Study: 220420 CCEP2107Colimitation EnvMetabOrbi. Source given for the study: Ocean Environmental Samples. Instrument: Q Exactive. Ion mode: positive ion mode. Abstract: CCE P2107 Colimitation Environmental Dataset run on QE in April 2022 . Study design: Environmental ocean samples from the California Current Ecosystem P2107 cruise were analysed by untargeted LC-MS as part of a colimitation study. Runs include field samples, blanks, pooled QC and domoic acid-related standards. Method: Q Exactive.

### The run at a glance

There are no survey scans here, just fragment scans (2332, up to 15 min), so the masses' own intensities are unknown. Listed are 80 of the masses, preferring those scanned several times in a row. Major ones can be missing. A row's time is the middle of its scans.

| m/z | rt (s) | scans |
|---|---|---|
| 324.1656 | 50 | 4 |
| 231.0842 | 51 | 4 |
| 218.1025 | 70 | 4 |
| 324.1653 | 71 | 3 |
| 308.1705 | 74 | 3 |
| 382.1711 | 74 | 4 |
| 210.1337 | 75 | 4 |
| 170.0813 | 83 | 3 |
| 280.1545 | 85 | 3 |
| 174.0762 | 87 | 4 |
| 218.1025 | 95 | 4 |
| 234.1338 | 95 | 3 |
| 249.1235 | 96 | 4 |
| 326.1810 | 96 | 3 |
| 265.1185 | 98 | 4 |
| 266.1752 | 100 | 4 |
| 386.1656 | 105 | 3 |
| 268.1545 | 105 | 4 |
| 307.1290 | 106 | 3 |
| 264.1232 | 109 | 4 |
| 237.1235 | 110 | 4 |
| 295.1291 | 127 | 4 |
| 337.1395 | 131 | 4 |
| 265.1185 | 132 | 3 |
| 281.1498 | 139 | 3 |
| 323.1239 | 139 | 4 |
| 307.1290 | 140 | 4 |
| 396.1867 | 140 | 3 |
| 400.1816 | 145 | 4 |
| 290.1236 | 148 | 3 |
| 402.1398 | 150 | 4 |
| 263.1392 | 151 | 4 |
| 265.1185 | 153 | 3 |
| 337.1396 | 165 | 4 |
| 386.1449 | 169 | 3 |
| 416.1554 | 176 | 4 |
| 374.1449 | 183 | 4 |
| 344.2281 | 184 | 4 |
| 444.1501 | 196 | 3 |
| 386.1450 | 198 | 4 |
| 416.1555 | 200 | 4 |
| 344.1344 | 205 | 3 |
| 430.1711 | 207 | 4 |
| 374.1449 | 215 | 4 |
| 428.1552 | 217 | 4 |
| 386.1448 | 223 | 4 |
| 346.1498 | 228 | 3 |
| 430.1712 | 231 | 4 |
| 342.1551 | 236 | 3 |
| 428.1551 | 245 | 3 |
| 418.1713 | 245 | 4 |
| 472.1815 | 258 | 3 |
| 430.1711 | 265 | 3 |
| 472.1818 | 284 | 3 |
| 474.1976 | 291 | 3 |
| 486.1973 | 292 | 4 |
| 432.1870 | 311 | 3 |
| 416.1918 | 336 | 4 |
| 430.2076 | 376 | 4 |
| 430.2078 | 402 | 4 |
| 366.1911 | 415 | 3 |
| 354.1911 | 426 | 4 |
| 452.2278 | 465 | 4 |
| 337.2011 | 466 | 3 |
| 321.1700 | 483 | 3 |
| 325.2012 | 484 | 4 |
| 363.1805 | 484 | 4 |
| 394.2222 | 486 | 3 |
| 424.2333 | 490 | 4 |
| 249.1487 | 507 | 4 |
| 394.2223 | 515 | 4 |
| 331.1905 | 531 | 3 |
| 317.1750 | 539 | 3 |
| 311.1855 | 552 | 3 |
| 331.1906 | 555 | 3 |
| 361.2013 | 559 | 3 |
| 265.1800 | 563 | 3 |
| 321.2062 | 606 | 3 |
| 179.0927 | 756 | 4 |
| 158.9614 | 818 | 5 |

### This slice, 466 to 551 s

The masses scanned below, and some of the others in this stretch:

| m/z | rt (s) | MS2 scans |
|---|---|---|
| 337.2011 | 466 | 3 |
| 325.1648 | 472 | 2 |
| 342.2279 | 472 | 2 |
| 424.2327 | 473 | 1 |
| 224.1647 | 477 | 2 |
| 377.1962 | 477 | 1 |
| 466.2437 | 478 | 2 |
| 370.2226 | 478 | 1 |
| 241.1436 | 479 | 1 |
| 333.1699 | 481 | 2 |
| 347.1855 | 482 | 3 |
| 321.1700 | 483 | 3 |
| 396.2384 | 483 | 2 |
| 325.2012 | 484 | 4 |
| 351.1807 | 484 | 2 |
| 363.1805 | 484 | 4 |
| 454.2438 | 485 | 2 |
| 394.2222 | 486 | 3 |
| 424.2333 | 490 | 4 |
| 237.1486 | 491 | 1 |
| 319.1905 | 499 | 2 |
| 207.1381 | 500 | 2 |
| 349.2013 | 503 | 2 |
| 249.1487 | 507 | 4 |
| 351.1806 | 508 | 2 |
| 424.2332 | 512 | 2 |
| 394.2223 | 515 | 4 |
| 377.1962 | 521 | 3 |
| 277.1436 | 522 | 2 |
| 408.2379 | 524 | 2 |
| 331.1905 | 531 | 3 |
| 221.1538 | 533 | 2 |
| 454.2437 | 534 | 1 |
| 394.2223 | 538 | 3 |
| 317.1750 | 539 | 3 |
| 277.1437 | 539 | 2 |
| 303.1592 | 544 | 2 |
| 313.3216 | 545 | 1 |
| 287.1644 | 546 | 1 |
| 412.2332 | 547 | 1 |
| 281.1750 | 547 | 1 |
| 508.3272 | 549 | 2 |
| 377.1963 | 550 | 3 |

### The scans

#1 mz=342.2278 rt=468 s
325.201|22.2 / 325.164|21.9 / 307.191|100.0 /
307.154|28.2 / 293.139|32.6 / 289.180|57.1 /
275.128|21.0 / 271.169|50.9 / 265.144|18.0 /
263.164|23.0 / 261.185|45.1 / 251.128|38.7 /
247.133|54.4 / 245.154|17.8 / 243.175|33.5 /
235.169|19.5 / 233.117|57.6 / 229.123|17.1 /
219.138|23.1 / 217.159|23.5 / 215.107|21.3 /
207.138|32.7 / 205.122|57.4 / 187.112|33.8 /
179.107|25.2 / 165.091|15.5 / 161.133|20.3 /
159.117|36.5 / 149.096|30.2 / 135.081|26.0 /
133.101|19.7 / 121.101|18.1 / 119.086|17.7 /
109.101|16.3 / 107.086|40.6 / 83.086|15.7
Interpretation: C18H32NO5+; most likely C18H28O5 as [M+NH4]+. No structure assigned. Confidence 0.99.
Assigned peaks:
  83.086 = C6H11+
  107.086 = C8H11+
  109.101 = C8H13+
  119.086 = C9H11+
  121.101 = C9H13+
  133.101 = C10H13+
  135.081 = C9H11O+
  149.096 = C10H13O+
  159.117 = C12H15+
  161.133 = C12H17+
  165.091 = C10H13O2+
  179.107 = C11H15O2+
  187.112 = C13H15O+
  207.138 = C13H19O2+
  217.159 = C15H21O+
  229.123 = C15H17O2+
  235.169 = C15H23O2+
  243.175 = C17H23O+
  245.154 = C16H21O2+
  247.133 = C15H19O3+
  261.185 = C17H25O2+
  263.164 = C16H23O3+
  265.144 = C15H21O4+
  271.169 = C18H23O2+
  289.180 = C18H25O3+ loss of 2 H2O + NH3
  307.191 = C18H27O4+ loss of H2O + NH3
  325.201 = C18H29O5+ loss of NH3

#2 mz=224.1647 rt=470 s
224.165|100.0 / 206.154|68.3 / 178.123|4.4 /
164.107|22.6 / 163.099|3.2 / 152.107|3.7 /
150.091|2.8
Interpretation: Composition C13H22NO2+; not identified further. Confidence 1.00.
Assigned peaks:
  150.091 = C9H12NO+ loss of C4H10O
  152.107 = C9H14NO+ loss of C4H8O
  164.107 = C10H14NO+ loss of C3H8O
  178.123 = C11H16NO+ loss of C2H6O
  206.154 = C13H20NO+ loss of H2O
  224.165 = precursor

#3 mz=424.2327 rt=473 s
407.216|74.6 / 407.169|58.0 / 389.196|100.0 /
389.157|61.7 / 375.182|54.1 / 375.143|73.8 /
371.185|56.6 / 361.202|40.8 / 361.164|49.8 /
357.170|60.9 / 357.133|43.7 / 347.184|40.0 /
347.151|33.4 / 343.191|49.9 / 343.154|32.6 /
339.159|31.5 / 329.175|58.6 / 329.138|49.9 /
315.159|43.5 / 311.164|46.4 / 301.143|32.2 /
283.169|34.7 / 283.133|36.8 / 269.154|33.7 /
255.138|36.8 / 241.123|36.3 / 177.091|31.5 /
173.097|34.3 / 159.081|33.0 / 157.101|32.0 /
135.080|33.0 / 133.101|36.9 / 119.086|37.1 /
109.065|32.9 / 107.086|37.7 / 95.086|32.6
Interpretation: C22H34NO7+; most likely C22H30O7 as [M+NH4]+. No structure assigned. Confidence 0.95.
Assigned peaks:
  95.086 = C7H11+
  107.086 = C8H11+
  109.065 = C7H9O+
  119.086 = C9H11+
  133.101 = C10H13+
  135.080 = C9H11O+
  157.101 = C12H13+
  159.081 = C11H11O+
  173.097 = C12H13O+
  177.091 = C11H13O2+
  283.169 = C19H23O2+
  311.164 = C20H23O3+
  315.159 = C19H23O4+
  329.138 = C19H21O5+
  329.175 = C20H25O4+
  339.159 = C21H23O4+
  343.154 = C20H23O5+
  343.191 = C21H27O4+
  357.170 = C21H25O5+
  361.164 = C20H25O6+
  361.202 = C21H29O5+ loss of CH5NO2
  371.185 = C22H27O5+ loss of 2 H2O + NH3
  375.182 = C21H27O6+
  389.196 = C22H29O6+ loss of H2O + NH3

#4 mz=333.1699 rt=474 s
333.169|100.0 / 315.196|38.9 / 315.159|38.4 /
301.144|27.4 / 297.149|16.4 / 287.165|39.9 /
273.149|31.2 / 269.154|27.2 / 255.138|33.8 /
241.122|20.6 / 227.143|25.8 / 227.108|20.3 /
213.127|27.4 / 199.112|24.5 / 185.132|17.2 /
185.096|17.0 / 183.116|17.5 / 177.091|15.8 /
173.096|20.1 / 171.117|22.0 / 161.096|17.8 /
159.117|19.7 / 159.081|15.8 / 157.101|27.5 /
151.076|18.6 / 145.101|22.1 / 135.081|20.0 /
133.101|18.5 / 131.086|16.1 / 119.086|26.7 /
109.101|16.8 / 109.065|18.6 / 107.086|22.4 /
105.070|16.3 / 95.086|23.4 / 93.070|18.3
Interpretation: Composition C19H25O5+; not identified further. Confidence 1.00.
Assigned peaks:
  93.070 = C7H9+
  95.086 = C7H11+
  105.070 = C8H9+
  107.086 = C8H11+
  109.065 = C7H9O+
  109.101 = C8H13+
  119.086 = C9H11+
  131.086 = C10H11+
  133.101 = C10H13+
  135.081 = C9H11O+
  145.101 = C11H13+
  151.076 = C9H11O2+
  157.101 = C12H13+
  159.081 = C11H11O+
  159.117 = C12H15+
  161.096 = C11H13O+
  171.117 = C13H15+
  173.096 = C12H13O+
  177.091 = C11H13O2+
  183.116 = C14H15+
  185.096 = C13H13O+
  185.132 = C14H17+
  199.112 = C14H15O+
  213.127 = C15H17O+
  227.108 = C15H15O2+
  227.143 = C16H19O+
  241.122 = C16H17O2+ loss of C3H8O3
  255.138 = C17H19O2+ loss of C2H6O3
  269.154 = C18H21O2+ loss of CH2O2 + H2O
  273.149 = C17H21O3+ loss of C2H4O2
  287.165 = C18H23O3+ loss of CH2O2
  297.149 = C19H21O3+ loss of 2 H2O
  301.144 = C18H21O4+ loss of CH4O
  315.159 = C19H23O4+ loss of H2O
  333.169 = precursor

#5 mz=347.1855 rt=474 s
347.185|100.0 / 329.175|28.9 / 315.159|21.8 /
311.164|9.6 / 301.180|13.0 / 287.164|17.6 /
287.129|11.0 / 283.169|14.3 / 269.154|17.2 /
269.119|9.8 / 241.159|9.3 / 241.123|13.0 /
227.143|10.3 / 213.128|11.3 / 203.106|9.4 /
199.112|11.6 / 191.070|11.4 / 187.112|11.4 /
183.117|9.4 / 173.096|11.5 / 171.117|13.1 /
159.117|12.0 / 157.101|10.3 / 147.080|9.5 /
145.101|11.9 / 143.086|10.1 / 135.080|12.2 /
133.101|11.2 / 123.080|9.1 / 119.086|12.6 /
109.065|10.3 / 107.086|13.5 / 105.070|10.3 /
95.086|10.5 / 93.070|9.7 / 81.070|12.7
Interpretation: Composition C20H27O5+; not identified further. Confidence 1.00.
Assigned peaks:
  81.070 = C6H9+
  93.070 = C7H9+
  95.086 = C7H11+
  105.070 = C8H9+
  107.086 = C8H11+
  109.065 = C7H9O+
  119.086 = C9H11+
  123.080 = C8H11O+
  133.101 = C10H13+
  135.080 = C9H11O+
  143.086 = C11H11+
  145.101 = C11H13+
  147.080 = C10H11O+
  157.101 = C12H13+
  159.117 = C12H15+
  171.117 = C13H15+
  173.096 = C12H13O+
  183.117 = C14H15+
  187.112 = C13H15O+
  191.070 = C11H11O3+
  199.112 = C14H15O+
  203.106 = C13H15O2+
  213.128 = C15H17O+
  227.143 = C16H19O+
  241.123 = C16H17O2+
  241.159 = C17H21O+
  269.154 = C18H21O2+ loss of C2H6O3
  283.169 = C19H23O2+ loss of CH2O2 + H2O
  287.129 = C17H19O4+ loss of C3H8O
  287.164 = C18H23O3+ loss of C2H4O2
  301.180 = C19H25O3+ loss of CH2O2
  311.164 = C20H23O3+ loss of 2 H2O
  315.159 = C19H23O4+ loss of CH4O
  329.175 = C20H25O4+ loss of H2O
  347.185 = precursor

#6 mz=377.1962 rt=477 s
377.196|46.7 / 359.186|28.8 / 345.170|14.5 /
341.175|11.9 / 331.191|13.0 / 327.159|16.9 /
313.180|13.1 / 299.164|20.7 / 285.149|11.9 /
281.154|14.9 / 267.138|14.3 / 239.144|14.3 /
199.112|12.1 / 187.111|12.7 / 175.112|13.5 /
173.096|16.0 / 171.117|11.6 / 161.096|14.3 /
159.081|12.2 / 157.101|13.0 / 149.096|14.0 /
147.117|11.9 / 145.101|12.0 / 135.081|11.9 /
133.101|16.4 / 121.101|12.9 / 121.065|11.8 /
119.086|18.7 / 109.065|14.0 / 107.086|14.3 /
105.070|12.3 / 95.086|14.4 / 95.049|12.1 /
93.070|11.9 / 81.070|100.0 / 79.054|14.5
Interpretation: Composition C21H29O6+; not identified further. Confidence 1.00.
Assigned peaks:
  79.054 = C6H7+
  81.070 = C6H9+
  93.070 = C7H9+
  95.049 = C6H7O+
  95.086 = C7H11+
  105.070 = C8H9+
  107.086 = C8H11+
  109.065 = C7H9O+
  119.086 = C9H11+
  121.065 = C8H9O+
  121.101 = C9H13+
  133.101 = C10H13+
  135.081 = C9H11O+
  145.101 = C11H13+
  147.117 = C11H15+
  149.096 = C10H13O+
  157.101 = C12H13+
  159.081 = C11H11O+
  161.096 = C11H13O+
  171.117 = C13H15+
  173.096 = C12H13O+
  175.112 = C12H15O+
  187.111 = C13H15O+
  199.112 = C14H15O+
  239.144 = C17H19O+
  267.138 = C18H19O2+
  281.154 = C19H21O2+
  285.149 = C18H21O3+ loss of C3H8O3
  299.164 = C19H23O3+ loss of C2H6O3
  313.180 = C20H25O3+ loss of CH2O2 + H2O
  327.159 = C20H23O4+
  331.191 = C20H27O4+ loss of CH2O2
  341.175 = C21H25O4+ loss of 2 H2O
  345.170 = C20H25O5+ loss of CH4O
  359.186 = C21H27O5+ loss of H2O
  377.196 = precursor

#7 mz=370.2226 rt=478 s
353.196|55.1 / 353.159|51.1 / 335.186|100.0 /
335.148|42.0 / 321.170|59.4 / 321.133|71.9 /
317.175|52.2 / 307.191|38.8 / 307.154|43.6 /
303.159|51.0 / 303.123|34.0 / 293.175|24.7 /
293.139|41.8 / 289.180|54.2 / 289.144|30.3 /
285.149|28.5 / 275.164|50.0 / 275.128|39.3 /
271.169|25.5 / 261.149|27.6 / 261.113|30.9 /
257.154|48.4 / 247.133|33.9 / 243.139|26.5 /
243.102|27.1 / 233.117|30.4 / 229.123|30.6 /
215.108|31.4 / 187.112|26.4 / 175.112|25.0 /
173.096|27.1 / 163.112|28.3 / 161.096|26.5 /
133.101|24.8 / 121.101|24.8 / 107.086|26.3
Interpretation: C19H32NO6+; most likely C19H28O6 as [M+NH4]+. No structure assigned. Confidence 0.97.
Assigned peaks:
  107.086 = C8H11+
  121.101 = C9H13+
  133.101 = C10H13+
  161.096 = C11H13O+
  163.112 = C11H15O+
  173.096 = C12H13O+
  175.112 = C12H15O+
  187.112 = C13H15O+
  243.139 = C16H19O2+
  257.154 = C17H21O2+
  261.149 = C16H21O3+
  271.169 = C18H23O2+
  275.128 = C16H19O4+
  275.164 = C17H23O3+
  285.149 = C18H21O3+
  289.144 = C17H21O4+
  289.180 = C18H25O3+
  293.139 = C16H21O5+
  293.175 = C17H25O4+ loss of C2H7NO2
  303.159 = C18H23O4+
  307.154 = C17H23O5+
  307.191 = C18H27O4+ loss of CH5NO2
  317.175 = C19H25O4+ loss of 2 H2O + NH3
  321.170 = C18H25O5+
  335.186 = C19H27O5+ loss of H2O + NH3
  353.196 = C19H29O6+ loss of NH3

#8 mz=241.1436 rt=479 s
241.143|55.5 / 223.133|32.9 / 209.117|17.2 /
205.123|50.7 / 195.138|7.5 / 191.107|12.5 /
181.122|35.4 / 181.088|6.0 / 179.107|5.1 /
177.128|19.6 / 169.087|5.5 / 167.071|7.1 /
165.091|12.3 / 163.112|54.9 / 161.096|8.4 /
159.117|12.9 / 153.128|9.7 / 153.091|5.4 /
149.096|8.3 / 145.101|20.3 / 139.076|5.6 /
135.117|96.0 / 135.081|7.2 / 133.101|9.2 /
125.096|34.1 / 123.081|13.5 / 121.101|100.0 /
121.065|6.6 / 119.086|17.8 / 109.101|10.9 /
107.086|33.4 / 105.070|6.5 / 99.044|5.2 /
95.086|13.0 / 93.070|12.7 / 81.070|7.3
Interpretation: C13H21O4+; most likely C13H20O4 as [M+H]+. No structure assigned. Confidence 0.96.
Assigned peaks:
  81.070 = C6H9+
  93.070 = C7H9+
  95.086 = C7H11+
  99.044 = C5H7O2+
  105.070 = C8H9+
  107.086 = C8H11+
  109.101 = C8H13+
  119.086 = C9H11+
  121.065 = C8H9O+
  121.101 = C9H13+
  123.081 = C8H11O+
  125.096 = C8H13O+
  133.101 = C10H13+
  135.081 = C9H11O+
  135.117 = C10H15+
  139.076 = C8H11O2+
  145.101 = C11H13+
  149.096 = C10H13O+ loss of C3H8O3
  153.091 = C9H13O2+ loss of C4H8O2
  153.128 = C10H17O+ loss of C3H4O3
  159.117 = C12H15+
  161.096 = C11H13O+
  163.112 = C11H15O+ loss of C2H6O3
  165.091 = C10H13O2+ loss of C3H8O2
  167.071 = C9H11O3+ loss of C4H10O
  169.087 = C9H13O3+ loss of C4H8O
  177.128 = C12H17O+ loss of CH2O2 + H2O
  179.107 = C11H15O2+ loss of C2H6O2
  181.122 = C11H17O2+ loss of C2H4O2
  191.107 = C12H15O2+
  195.138 = C12H19O2+ loss of CH2O2
  205.123 = C13H17O2+ loss of 2 H2O
  209.117 = C12H17O3+ loss of CH4O
  223.133 = C13H19O3+ loss of H2O
  241.143 = precursor

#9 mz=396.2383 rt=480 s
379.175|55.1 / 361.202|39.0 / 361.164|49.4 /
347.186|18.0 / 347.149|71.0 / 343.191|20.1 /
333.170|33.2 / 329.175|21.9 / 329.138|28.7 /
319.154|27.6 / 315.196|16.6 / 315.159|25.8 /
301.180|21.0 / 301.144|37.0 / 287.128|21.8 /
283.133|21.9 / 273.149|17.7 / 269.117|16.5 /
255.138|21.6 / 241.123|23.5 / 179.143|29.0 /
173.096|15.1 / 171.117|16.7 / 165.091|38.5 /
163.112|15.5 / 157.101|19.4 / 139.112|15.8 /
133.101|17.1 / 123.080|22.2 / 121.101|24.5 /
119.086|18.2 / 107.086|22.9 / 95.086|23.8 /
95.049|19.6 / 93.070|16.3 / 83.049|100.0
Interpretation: C21H34NO6+; most likely C21H30O6 as [M+NH4]+. No structure assigned. Confidence 0.95.
Assigned peaks:
  83.049 = C5H7O+
  93.070 = C7H9+
  95.049 = C6H7O+
  95.086 = C7H11+
  107.086 = C8H11+
  119.086 = C9H11+
  121.101 = C9H13+
  123.080 = C8H11O+
  133.101 = C10H13+
  139.112 = C9H15O+
  157.101 = C12H13+
  163.112 = C11H15O+
  165.091 = C10H13O2+
  171.117 = C13H15+
  173.096 = C12H13O+
  179.143 = C12H19O+
  283.133 = C18H19O3+
  301.144 = C18H21O4+
  301.180 = C19H25O3+
  315.159 = C19H23O4+
  315.196 = C20H27O3+
  319.154 = C18H23O5+
  329.175 = C20H25O4+
  333.170 = C19H25O5+
  343.191 = C21H27O4+ loss of 2 H2O + NH3
  347.186 = C20H27O5+
  361.202 = C21H29O5+ loss of H2O + NH3

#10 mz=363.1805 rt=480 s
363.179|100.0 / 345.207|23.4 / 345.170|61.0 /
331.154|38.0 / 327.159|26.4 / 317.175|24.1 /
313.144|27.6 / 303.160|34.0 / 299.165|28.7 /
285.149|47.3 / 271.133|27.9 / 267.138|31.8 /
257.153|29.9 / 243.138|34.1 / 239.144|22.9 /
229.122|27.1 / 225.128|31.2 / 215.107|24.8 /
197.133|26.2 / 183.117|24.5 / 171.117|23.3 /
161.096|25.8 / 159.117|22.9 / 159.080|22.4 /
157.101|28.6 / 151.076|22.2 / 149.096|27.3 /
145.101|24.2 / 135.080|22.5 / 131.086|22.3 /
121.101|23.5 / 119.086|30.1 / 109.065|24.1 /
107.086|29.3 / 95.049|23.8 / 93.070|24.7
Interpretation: Composition C20H27O6+; not identified further. Confidence 1.00.
Assigned peaks:
  93.070 = C7H9+
  95.049 = C6H7O+
  107.086 = C8H11+
  109.065 = C7H9O+
  119.086 = C9H11+
  121.101 = C9H13+
  131.086 = C10H11+
  135.080 = C9H11O+
  145.101 = C11H13+
  149.096 = C10H13O+
  151.076 = C9H11O2+
  157.101 = C12H13+
  159.080 = C11H11O+
  159.117 = C12H15+
  161.096 = C11H13O+
  171.117 = C13H15+
  183.117 = C14H15+
  197.133 = C15H17+
  215.107 = C14H15O2+
  225.128 = C16H17O+
  229.122 = C15H17O2+
  239.144 = C17H19O+
  243.138 = C16H19O2+
  267.138 = C18H19O2+
  271.133 = C17H19O3+ loss of C3H8O3
  285.149 = C18H21O3+ loss of C2H6O3
  299.165 = C19H23O3+ loss of CH2O2 + H2O
  303.160 = C18H23O4+ loss of C2H4O2
  313.144 = C19H21O4+
  317.175 = C19H25O4+ loss of CH2O2
  327.159 = C20H23O4+ loss of 2 H2O
  331.154 = C19H23O5+ loss of CH4O
  345.170 = C20H25O5+ loss of H2O
  363.179 = precursor

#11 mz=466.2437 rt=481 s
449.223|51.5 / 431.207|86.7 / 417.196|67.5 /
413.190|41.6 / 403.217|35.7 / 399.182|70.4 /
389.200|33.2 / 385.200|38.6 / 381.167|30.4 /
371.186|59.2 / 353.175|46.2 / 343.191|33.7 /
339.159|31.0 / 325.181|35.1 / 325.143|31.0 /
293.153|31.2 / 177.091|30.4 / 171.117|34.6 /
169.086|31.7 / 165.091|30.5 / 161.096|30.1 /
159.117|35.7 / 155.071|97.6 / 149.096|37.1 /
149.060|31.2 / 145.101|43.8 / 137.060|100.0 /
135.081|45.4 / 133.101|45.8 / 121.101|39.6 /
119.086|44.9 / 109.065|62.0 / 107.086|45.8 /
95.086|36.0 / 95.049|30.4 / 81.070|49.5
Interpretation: C24H36NO8+; most likely C24H32O8 as [M+NH4]+. No structure assigned. Confidence 0.95.
Assigned peaks:
  81.070 = C6H9+
  95.049 = C6H7O+
  95.086 = C7H11+
  107.086 = C8H11+
  109.065 = C7H9O+
  119.086 = C9H11+
  121.101 = C9H13+
  133.101 = C10H13+
  135.081 = C9H11O+
  137.060 = C8H9O2+
  145.101 = C11H13+
  149.060 = C9H9O2+
  149.096 = C10H13O+
  155.071 = C8H11O3+
  159.117 = C12H15+
  161.096 = C11H13O+
  165.091 = C10H13O2+
  169.086 = C9H13O3+
  171.117 = C13H15+
  177.091 = C11H13O2+
  325.181 = C21H25O3+
  339.159 = C21H23O4+
  343.191 = C21H27O4+
  353.175 = C22H25O4+
  371.186 = C22H27O5+
  431.207 = C24H31O7+ loss of H2O + NH3

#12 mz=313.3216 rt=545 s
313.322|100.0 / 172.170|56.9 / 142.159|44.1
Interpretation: C19H41N2O+; most likely C19H40N2O as [M+H]+. No structure assigned. Confidence 1.00. Likely class: Carboxylic acids and derivatives.
Candidates for C19H40N2O [M+H]+, with the chance of each:
  CCCCCCCCNCCC(=O)NCCCCCCCC (in silico): 0.10
  not listed: 0.90
Assigned peaks:
  142.159 = C9H20N+
  172.170 = C10H22NO+
  313.322 = precursor

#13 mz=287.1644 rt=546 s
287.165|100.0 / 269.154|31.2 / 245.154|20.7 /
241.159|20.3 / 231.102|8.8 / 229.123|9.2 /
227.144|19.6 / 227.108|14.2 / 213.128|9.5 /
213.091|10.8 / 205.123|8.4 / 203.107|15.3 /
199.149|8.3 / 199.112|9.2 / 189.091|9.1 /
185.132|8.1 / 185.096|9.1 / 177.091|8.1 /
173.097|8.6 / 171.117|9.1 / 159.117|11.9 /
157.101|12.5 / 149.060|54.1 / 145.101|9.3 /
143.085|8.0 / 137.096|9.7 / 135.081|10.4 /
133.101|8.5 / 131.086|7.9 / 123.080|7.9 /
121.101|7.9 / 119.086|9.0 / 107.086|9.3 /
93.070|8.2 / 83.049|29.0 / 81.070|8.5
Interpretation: Composition C18H23O3+; not identified further. Confidence 1.00.
Assigned peaks:
  81.070 = C6H9+
  83.049 = C5H7O+
  93.070 = C7H9+
  107.086 = C8H11+
  119.086 = C9H11+
  121.101 = C9H13+
  123.080 = C8H11O+
  131.086 = C10H11+
  133.101 = C10H13+
  135.081 = C9H11O+
  137.096 = C9H13O+
  143.085 = C11H11+
  145.101 = C11H13+
  149.060 = C9H9O2+
  157.101 = C12H13+
  159.117 = C12H15+
  171.117 = C13H15+
  173.097 = C12H13O+
  177.091 = C11H13O2+
  185.096 = C13H13O+
  185.132 = C14H17+
  189.091 = C12H13O2+ loss of C6H10O
  199.112 = C14H15O+ loss of C4H8O2
  199.149 = C15H19+ loss of C3H4O3
  203.107 = C13H15O2+ loss of C5H8O
  205.123 = C13H17O2+ loss of C5H6O
  213.091 = C14H13O2+ loss of C4H10O
  213.128 = C15H17O+ loss of C3H6O2
  227.108 = C15H15O2+ loss of C3H8O
  227.144 = C16H19O+ loss of C2H4O2
  229.123 = C15H17O2+ loss of C3H6O
  231.102 = C14H15O3+ loss of C4H8
  241.159 = C17H21O+ loss of CH2O2
  245.154 = C16H21O2+ loss of C2H2O
  269.154 = C18H21O2+ loss of H2O
  287.165 = precursor

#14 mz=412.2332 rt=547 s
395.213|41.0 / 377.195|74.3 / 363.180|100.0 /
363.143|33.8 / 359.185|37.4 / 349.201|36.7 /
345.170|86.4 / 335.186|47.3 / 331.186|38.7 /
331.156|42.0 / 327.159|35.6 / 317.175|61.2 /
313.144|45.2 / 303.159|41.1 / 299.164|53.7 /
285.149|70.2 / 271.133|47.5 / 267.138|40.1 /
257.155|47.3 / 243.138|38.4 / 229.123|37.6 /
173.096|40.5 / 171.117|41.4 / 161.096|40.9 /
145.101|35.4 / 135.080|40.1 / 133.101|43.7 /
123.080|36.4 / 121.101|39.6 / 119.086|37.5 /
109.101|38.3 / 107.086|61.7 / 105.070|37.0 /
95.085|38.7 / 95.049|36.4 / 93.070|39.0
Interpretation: C21H34NO7+; most likely C21H30O7 as [M+NH4]+. No structure assigned. Confidence 0.96.
Assigned peaks:
  93.070 = C7H9+
  95.049 = C6H7O+
  95.085 = C7H11+
  105.070 = C8H9+
  107.086 = C8H11+
  109.101 = C8H13+
  119.086 = C9H11+
  121.101 = C9H13+
  123.080 = C8H11O+
  133.101 = C10H13+
  135.080 = C9H11O+
  145.101 = C11H13+
  161.096 = C11H13O+
  171.117 = C13H15+
  173.096 = C12H13O+
  267.138 = C18H19O2+
  285.149 = C18H21O3+
  299.164 = C19H23O3+
  303.159 = C18H23O4+
  313.144 = C19H21O4+
  317.175 = C19H25O4+
  327.159 = C20H23O4+
  335.186 = C19H27O5+ loss of C2H7NO2
  345.170 = C20H25O5+
  349.201 = C20H29O5+ loss of CH5NO2
  359.185 = C21H27O5+ loss of 2 H2O + NH3
  363.180 = C20H27O6+
  377.195 = C21H29O6+ loss of H2O + NH3

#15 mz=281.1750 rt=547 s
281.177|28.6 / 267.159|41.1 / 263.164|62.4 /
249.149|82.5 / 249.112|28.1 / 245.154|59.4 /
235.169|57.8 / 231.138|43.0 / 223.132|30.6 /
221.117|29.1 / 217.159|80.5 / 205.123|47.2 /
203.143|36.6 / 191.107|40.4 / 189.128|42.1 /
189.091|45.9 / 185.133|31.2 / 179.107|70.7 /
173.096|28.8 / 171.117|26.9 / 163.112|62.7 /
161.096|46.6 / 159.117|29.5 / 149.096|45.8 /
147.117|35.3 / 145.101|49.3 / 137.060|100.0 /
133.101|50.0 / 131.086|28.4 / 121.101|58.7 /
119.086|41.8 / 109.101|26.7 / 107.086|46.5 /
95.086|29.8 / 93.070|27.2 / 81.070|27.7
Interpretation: C16H25O4+; most likely C16H24O4 as [M+H]+. No structure assigned. Confidence 0.71.
Assigned peaks:
  81.070 = C6H9+
  93.070 = C7H9+
  95.086 = C7H11+
  107.086 = C8H11+
  109.101 = C8H13+
  119.086 = C9H11+
  121.101 = C9H13+
  131.086 = C10H11+
  133.101 = C10H13+
  137.060 = C8H9O2+
  145.101 = C11H13+
  147.117 = C11H15+
  149.096 = C10H13O+
  159.117 = C12H15+
  161.096 = C11H13O+
  163.112 = C11H15O+
  171.117 = C13H15+
  179.107 = C11H15O2+
  185.133 = C14H17+
  189.128 = C13H17O+ loss of C3H8O3
  191.107 = C12H15O2+ loss of C4H10O2
  203.143 = C14H19O+ loss of C2H6O3
  205.123 = C13H17O2+ loss of C3H8O2
  217.159 = C15H21O+ loss of CH2O2 + H2O
  221.117 = C13H17O3+ loss of C3H8O
  223.132 = C13H19O3+ loss of C3H6O
  231.138 = C15H19O2+
  235.169 = C15H23O2+ loss of CH2O2
  245.154 = C16H21O2+ loss of 2 H2O
  249.149 = C15H21O3+ loss of CH4O
  263.164 = C16H23O3+ loss of H2O
  267.159 = C15H23O4+ loss of CH2
  281.177 = precursor

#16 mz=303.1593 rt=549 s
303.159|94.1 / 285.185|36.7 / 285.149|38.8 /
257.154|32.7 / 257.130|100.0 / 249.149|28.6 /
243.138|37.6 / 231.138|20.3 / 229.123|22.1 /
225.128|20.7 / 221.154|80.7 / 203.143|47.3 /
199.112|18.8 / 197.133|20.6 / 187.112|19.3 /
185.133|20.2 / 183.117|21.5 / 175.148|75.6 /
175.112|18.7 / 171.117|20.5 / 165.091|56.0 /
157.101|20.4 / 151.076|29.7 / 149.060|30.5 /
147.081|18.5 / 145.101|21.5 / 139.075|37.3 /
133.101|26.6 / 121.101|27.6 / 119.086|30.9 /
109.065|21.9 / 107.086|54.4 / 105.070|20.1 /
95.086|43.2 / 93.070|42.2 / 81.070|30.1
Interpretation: Composition C18H23O4+; not identified further. Confidence 1.00.
Assigned peaks:
  81.070 = C6H9+
  93.070 = C7H9+
  95.086 = C7H11+
  105.070 = C8H9+
  107.086 = C8H11+
  109.065 = C7H9O+
  119.086 = C9H11+
  121.101 = C9H13+
  133.101 = C10H13+
  139.075 = C8H11O2+
  145.101 = C11H13+
  147.081 = C10H11O+
  149.060 = C9H9O2+
  151.076 = C9H11O2+
  157.101 = C12H13+
  165.091 = C10H13O2+
  171.117 = C13H15+
  175.112 = C12H15O+
  175.148 = C13H19+
  183.117 = C14H15+
  185.133 = C14H17+
  187.112 = C13H15O+
  197.133 = C15H17+
  199.112 = C14H15O+
  203.143 = C14H19O+
  221.154 = C14H21O2+ loss of C4H2O2
  225.128 = C16H17O+ loss of C2H6O3
  229.123 = C15H17O2+ loss of C3H6O2
  231.138 = C15H19O2+ loss of C3H4O2
  243.138 = C16H19O2+ loss of C2H4O2
  249.149 = C15H21O3+ loss of C3H2O
  257.154 = C17H21O2+ loss of CH2O2
  285.149 = C18H21O3+ loss of H2O
  303.159 = precursor

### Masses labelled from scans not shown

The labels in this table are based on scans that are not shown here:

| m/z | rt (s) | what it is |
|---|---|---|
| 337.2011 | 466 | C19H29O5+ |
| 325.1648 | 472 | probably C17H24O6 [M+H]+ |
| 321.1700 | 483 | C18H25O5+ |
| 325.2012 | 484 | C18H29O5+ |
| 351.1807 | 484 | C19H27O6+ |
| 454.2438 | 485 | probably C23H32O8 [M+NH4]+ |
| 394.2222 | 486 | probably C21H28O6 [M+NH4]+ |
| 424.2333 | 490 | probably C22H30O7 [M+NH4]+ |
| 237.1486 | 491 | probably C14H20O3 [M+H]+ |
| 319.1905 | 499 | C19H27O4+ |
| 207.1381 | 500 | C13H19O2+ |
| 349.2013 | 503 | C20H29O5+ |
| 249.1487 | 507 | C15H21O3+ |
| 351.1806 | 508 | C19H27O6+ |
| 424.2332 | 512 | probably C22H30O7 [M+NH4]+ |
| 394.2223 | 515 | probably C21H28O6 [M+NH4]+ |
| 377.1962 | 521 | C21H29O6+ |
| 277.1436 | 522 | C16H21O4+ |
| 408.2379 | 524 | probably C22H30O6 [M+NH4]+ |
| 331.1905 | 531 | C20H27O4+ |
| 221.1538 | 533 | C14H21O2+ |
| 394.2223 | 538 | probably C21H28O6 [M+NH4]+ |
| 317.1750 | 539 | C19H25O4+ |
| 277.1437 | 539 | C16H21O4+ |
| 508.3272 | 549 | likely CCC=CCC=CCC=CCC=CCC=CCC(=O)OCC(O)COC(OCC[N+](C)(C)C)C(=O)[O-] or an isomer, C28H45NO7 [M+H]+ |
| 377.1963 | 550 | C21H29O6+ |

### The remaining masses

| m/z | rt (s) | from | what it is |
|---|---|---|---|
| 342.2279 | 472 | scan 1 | probably C18H28O5 [M+NH4]+ |
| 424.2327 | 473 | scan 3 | probably C22H30O7 [M+NH4]+ |
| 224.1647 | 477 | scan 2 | C13H22NO2+ |
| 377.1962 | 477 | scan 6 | C21H29O6+ |
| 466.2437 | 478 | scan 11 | probably C24H32O8 [M+NH4]+ |
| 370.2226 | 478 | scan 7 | probably C19H28O6 [M+NH4]+ |
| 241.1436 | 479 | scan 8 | probably C13H20O4 [M+H]+ |
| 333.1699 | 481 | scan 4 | C19H25O5+ |
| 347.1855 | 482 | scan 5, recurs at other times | C20H27O5+ (perhaps background, or a peak's tail) |
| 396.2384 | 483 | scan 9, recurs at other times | probably C21H30O6 [M+NH4]+ (perhaps background, or a peak's tail) |
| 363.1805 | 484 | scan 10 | C20H27O6+ |
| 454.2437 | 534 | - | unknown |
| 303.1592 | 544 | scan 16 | C18H23O4+ |
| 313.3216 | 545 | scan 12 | probably C19H40N2O [M+H]+ |
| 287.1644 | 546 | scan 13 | C18H23O3+ |
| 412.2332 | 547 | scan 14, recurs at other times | probably C21H30O7 [M+NH4]+ (perhaps background, or a peak's tail) |
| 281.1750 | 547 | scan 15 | probably C16H24O4 [M+H]+ |